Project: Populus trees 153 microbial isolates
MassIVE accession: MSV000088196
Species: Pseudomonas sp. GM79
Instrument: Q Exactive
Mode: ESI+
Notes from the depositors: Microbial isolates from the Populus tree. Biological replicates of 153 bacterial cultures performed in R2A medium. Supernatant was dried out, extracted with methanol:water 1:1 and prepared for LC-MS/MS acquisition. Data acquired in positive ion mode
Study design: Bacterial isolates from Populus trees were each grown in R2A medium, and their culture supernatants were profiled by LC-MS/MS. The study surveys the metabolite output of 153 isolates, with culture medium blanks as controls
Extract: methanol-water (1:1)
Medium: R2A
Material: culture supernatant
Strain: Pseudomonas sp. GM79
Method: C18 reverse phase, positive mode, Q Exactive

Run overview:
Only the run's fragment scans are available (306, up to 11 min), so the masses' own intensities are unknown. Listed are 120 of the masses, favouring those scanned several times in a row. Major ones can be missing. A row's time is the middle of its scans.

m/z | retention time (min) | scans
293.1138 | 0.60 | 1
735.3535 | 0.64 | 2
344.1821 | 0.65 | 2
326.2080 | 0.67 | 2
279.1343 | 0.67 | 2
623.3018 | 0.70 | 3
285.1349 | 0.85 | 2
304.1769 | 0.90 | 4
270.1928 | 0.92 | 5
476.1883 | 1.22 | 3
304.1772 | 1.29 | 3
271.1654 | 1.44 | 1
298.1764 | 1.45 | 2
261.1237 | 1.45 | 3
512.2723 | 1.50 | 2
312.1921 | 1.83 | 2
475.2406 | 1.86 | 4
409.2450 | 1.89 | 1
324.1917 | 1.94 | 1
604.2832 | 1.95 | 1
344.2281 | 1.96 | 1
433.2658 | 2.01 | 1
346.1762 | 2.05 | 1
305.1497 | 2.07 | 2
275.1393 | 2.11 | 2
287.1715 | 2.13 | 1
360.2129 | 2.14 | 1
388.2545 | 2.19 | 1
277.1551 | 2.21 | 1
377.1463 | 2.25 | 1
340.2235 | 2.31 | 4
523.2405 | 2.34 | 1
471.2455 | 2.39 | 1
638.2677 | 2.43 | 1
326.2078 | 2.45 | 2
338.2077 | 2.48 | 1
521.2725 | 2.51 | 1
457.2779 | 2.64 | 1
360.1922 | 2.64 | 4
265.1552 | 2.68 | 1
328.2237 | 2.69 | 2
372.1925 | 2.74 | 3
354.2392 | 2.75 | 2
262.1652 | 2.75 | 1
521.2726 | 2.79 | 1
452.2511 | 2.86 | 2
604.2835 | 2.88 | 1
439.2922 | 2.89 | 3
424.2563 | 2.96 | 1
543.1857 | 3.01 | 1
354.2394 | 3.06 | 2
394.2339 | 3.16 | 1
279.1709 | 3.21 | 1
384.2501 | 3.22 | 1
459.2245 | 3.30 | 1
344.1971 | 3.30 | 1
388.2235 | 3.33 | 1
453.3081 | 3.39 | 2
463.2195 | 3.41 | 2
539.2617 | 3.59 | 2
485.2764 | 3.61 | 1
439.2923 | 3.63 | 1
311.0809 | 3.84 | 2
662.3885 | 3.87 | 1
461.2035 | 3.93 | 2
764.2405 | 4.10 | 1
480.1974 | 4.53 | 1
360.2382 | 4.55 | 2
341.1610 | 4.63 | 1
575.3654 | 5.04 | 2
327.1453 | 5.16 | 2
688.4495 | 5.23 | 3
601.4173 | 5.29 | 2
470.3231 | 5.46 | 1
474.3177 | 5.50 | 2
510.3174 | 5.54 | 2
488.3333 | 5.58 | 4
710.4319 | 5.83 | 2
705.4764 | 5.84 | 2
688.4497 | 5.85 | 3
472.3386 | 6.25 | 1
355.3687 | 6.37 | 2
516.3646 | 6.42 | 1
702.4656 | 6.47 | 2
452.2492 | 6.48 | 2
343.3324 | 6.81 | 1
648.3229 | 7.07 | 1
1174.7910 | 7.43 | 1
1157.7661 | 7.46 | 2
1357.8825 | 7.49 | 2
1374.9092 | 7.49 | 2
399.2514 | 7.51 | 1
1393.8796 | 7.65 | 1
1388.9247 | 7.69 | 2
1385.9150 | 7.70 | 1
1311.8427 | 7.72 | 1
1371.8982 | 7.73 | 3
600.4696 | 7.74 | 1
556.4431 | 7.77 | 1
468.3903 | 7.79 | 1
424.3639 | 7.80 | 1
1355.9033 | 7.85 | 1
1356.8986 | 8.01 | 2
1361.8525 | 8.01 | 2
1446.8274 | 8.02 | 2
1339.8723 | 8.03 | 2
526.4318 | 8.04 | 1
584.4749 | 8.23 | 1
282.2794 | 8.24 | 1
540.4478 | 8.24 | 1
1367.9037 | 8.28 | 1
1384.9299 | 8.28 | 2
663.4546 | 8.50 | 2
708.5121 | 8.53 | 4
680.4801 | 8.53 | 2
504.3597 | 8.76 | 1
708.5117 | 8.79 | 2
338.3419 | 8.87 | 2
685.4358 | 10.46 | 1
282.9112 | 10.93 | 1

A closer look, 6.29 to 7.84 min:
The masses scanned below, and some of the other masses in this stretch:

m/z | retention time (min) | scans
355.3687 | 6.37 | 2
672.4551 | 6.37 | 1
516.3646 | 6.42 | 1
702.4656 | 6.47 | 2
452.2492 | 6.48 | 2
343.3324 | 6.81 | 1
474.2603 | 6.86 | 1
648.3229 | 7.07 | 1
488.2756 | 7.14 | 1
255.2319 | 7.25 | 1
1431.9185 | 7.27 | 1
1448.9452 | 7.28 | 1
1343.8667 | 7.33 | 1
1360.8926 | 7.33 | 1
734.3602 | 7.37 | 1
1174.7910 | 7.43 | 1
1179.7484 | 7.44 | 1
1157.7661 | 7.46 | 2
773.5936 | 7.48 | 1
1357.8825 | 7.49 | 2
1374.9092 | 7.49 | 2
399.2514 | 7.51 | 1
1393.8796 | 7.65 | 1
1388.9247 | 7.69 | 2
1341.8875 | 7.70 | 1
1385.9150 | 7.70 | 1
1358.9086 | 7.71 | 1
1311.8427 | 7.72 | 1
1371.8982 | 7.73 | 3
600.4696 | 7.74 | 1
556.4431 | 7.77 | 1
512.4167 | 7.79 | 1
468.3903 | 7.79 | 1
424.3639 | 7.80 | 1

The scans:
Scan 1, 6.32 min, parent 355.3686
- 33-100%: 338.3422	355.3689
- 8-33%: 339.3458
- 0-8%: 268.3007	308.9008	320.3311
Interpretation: C22H47N2O+; most likely C22H46N2O as [M+H]+. No structure assigned. (p = 0.87).
Peak formulas, by exact mass: 355.3689 precursor; 338.3422 C22H44NO+ (NH3 lost)
Candidates for C22H46N2O [M+H]+, with the chance of each: 4-amino-N-octadecylbutanamide, CCCCCCCCCCCCCCCCCCNC(=O)CCCN, p=0.10; CCCCCCCCCCCCCCCCC(=O)NCCCCCN (in silico), p=0.05; CCCCCCCCCCCCCCCCCCC(=O)NCCCN (in silico), p=0.03; none of these, p=0.82

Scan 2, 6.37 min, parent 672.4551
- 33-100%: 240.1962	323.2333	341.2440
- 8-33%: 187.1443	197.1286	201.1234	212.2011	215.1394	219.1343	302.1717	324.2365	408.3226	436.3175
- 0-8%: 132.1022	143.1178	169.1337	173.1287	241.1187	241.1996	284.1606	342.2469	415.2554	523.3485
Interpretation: Candidate ion formulas, none certain: C33H62N5O9+ 0.55. If right, neutral C33H61N5O9, [M+H]+. Under C33H62N5O9+: assigned product ions: 436.3175 C24H42N3O4+, 408.3226 C23H42N3O3+, 341.2440 C18H33N2O4+, 323.2333 C18H31N2O3+, 302.1717 C13H24N3O5+, 284.1606 C13H22N3O4+, 240.1962 C14H26NO2+, 219.1343 C9H19N2O4+, 215.1394 C10H19N2O3+, 212.2011 C13H26NO+, 201.1234 C9H17N2O3+, 197.1286 C10H17N2O2+, 187.1443 C9H19N2O2+, 173.1287 C8H17N2O2+, 169.1337 C9H17N2O+.

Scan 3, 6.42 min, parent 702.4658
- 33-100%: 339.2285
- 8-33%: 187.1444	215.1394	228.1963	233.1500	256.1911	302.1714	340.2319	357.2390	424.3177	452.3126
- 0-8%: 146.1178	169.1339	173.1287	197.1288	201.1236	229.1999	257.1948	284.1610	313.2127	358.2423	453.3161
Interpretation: By mass alone: 146.1178 C7H16NO2+.

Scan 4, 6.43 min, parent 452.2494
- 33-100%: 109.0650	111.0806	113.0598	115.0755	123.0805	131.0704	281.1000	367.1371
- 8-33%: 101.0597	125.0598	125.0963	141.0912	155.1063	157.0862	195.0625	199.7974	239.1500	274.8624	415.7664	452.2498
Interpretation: Ion formula probably C20H38NO10+. This ion alone may not settle the call. (p = 0.74).
Peak formulas, by exact mass: 452.2498 precursor; 239.1500 C10H23O6+; 157.0862 C8H13O3+; 155.1063 C9H15O2+; 141.0912 C8H13O2+; 131.0704 C6H11O3+; 125.0963 C8H13O+; 125.0598 C7H9O2+; 123.0805 C8H11O+; 115.0755 C6H11O2+; 113.0598 C6H9O2+; 111.0806 C7H11O+; 109.0650 C7H9O+; 101.0597 C5H9O2+

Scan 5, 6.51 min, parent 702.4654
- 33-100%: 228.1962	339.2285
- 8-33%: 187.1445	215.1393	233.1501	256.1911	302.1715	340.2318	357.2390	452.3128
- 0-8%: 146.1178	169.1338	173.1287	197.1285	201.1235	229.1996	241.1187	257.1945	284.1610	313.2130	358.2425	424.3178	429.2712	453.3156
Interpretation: By mass alone: 146.1178 C7H16NO2+.

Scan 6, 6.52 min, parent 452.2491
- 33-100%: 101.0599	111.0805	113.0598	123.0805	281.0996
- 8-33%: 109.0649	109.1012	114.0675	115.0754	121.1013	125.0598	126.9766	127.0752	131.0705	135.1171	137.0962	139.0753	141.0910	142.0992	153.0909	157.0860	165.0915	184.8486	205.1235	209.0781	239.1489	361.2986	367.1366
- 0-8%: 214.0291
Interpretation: Ion formula probably C20H38NO10+. (p = 0.55).
Peak formulas, by exact mass: 239.1489 C10H23O6+; 165.0915 C10H13O2+; 157.0860 C8H13O3+; 153.0909 C9H13O2+; 141.0910 C8H13O2+; 139.0753 C8H11O2+; 137.0962 C9H13O+; 135.1171 C10H15+; 131.0705 C6H11O3+; 127.0752 C7H11O2+; 125.0598 C7H9O2+; 123.0805 C8H11O+; 121.1013 C9H13+; 115.0754 C6H11O2+; 113.0598 C6H9O2+; 111.0805 C7H11O+; 109.1012 C8H13+; 109.0649 C7H9O+; 101.0599 C5H9O2+

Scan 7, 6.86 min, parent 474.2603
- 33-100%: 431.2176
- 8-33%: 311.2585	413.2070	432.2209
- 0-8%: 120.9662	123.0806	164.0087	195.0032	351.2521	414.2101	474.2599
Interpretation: Tentatively the lipid LPE 16:1 (C21H42NO7P, [M+Na]+). (p = 0.52).
Peak formulas, by exact mass: 474.2599 precursor; 431.2176 C19H37NaO7P+ (C2H5N lost); 413.2070 C19H35NaO6P+ (C2H7NO lost); 311.2585 C19H35O3+

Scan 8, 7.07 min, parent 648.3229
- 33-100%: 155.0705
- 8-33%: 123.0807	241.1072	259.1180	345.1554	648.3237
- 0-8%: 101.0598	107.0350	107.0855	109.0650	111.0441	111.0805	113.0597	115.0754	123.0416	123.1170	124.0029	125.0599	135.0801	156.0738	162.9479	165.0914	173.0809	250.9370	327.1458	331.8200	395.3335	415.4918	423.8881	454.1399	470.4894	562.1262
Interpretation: Candidate ion formulas, none certain: C30H50NO14+ 0.68. If right, neutral C30H46O14, [M+NH4]+. Under C30H50NO14+: assigned ions: 345.1554 C16H25O8+, 259.1180 C12H19O6+, 241.1072 C12H17O5+, 173.0809 C8H13O4+, 155.0705 C8H11O3+, 123.0807 C8H11O+, 113.0597 C6H9O2+, 111.0805 C7H11O+, 109.0650 C7H9O+.

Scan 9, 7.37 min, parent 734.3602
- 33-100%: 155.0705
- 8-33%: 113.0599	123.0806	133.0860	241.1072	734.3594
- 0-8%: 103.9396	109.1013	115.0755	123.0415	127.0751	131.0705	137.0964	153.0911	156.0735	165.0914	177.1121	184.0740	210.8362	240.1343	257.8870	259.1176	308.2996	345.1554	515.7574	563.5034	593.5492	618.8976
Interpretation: By mass alone: 165.0914 C10H13O2+, 155.0705 C8H11O3+, 137.0964 C9H13O+, 133.0860 C6H13O3+, 131.0705 C6H11O3+, 123.0806 C8H11O+, 115.0755 C6H11O2+, 113.0599 C6H9O2+, 109.1013 C8H13+.

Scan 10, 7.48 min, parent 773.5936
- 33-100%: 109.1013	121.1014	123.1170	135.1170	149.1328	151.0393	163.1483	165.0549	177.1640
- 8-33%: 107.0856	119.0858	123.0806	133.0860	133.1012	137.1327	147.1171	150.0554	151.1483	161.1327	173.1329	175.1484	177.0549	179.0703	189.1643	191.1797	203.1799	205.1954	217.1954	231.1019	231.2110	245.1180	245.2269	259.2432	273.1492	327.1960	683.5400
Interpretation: By mass alone: 173.1329 C13H17+, 163.1483 C12H19+, 161.1327 C12H17+, 151.1483 C11H19+, 149.1328 C11H17+, 147.1171 C11H15+, 137.1327 C10H17+, 135.1170 C10H15+, 133.1012 C10H13+, 133.0860 C6H13O3+, 123.1170 C9H15+, 123.0806 C8H11O+, 121.1014 C9H13+, 119.0858 C9H11+, 109.1013 C8H13+, 107.0856 C8H11+. Commonly read as 133.0860 (polyethylene glycol unit), though other structures fit.

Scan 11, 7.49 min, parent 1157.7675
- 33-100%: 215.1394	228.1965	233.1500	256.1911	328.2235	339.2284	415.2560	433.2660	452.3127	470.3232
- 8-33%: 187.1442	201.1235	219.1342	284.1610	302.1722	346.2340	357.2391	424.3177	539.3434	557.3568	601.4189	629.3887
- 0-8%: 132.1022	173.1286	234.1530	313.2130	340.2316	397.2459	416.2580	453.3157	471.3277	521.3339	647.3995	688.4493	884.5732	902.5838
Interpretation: By mass alone: 173.1286 C8H17N2O2+, 132.1022 C6H14NO2+.

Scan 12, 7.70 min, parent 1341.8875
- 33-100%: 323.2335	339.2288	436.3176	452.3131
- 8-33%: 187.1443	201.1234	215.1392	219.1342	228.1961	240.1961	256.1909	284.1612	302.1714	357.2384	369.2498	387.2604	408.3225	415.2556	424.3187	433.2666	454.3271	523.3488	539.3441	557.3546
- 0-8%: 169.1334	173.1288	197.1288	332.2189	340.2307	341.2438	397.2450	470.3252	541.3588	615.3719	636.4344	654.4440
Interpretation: By mass alone: 173.1288 C8H17N2O2+, 169.1334 C9H17N2O+.

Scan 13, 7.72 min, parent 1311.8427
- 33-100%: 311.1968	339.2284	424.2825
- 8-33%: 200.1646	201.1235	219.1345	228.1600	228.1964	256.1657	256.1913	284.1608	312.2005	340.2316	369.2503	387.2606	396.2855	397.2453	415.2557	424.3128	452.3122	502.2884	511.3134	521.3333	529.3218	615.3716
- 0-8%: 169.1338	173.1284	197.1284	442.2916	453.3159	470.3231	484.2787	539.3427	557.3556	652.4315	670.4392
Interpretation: By mass alone: 173.1284 C8H17N2O2+, 169.1338 C9H17N2O+.

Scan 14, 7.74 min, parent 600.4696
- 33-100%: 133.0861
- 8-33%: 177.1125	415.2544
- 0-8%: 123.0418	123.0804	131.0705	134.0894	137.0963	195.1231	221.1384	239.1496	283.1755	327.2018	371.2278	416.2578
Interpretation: Likely Polidocanol, CCCCCCCCCCCCOCCOCCOCCOCCOCCOCCOCCOCCOCCO or a close isomer (C30H62O10, [M+NH4]+). (p = 0.76). Likely class: Organooxygen compounds.
Peak formulas, by exact mass: 415.2544 C18H39O10+; 177.1125 C8H17O4+; 133.0861 C6H13O3+; 123.0804 C8H11O+

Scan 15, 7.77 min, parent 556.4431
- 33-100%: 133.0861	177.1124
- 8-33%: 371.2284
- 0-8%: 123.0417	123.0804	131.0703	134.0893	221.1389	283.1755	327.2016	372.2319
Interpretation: Tentatively Octaethylene glycol monododecyl ether, CCCCCCCCCCCCOCCOCCOCCOCCOCCOCCOCCOCCO or a related isomer (C28H58O9, [M+NH4]+). (p = 0.68). Likely class: Organooxygen compounds.
Peak formulas, by exact mass: 371.2284 C16H35O9+; 283.1755 C12H27O7+; 221.1389 C10H21O5+; 177.1124 C8H17O4+; 133.0861 C6H13O3+; 123.0804 C8H11O+

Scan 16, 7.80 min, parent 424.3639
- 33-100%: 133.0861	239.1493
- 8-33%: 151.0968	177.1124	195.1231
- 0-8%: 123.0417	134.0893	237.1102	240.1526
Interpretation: Likely Laureth-5, CCCCCCCCCCCCOCCOCCOCCOCCOCCO or a close isomer (C22H46O6, [M+NH4]+). (p = 0.79). Likely class: Organooxygen compounds.
Peak formulas, by exact mass: 239.1493 C10H23O6+; 195.1231 C8H19O5+; 151.0968 C6H15O4+
Candidates for C22H46O6 [M+NH4]+, with the chance of each: Laureth-5, CCCCCCCCCCCCOCCOCCOCCOCCOCCO, p=0.44; CCCCCCCCCCC(C)OCCOCCOCCOCCOCCO, p=0.17; CCCCCCCCCC(CC)OCCOCCOCCOCCOCCO, p=0.04; CCCCCCCC(CCCC)OCCOCCOCCOCCOCCO, p=0.03; none of these, p=0.32

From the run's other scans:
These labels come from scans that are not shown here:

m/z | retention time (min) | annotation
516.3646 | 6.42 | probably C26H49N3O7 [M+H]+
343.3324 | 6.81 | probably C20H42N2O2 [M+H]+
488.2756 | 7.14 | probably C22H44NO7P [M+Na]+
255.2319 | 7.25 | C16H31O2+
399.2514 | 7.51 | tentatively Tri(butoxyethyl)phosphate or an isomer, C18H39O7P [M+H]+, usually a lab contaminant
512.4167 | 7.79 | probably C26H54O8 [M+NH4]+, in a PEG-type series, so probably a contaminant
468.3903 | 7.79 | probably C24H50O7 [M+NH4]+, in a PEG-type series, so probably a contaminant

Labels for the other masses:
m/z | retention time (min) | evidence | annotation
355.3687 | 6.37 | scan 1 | probably C22H46N2O [M+H]+
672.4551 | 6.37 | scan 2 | unassigned
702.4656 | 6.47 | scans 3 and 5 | unassigned
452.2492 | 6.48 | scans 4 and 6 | tentatively C20H38NO10+
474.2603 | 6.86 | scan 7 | tentatively LPE 16:1, C21H42NO7P [M+Na]+
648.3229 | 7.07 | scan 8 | unassigned
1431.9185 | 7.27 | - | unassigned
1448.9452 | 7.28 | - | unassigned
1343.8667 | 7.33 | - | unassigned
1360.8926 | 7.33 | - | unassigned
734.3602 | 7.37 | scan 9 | unassigned
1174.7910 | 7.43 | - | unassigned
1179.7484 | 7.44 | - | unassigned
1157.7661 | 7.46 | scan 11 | unassigned
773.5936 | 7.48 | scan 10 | unassigned
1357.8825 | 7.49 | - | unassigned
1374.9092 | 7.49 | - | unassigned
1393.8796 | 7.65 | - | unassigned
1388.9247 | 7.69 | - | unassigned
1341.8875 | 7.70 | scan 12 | unassigned
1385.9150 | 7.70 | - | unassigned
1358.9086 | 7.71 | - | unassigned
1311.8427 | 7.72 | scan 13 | unassigned
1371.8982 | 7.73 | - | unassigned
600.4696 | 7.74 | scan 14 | likely Polidocanol or an isomer, C30H62O10 [M+NH4]+, usually a lab contaminant
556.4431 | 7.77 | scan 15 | tentatively Octaethylene glycol monododecyl ether or an isomer, C28H58O9 [M+NH4]+, usually a lab contaminant
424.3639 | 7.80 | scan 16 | likely Laureth-5 or an isomer, C22H46O6 [M+NH4]+, usually a lab contaminant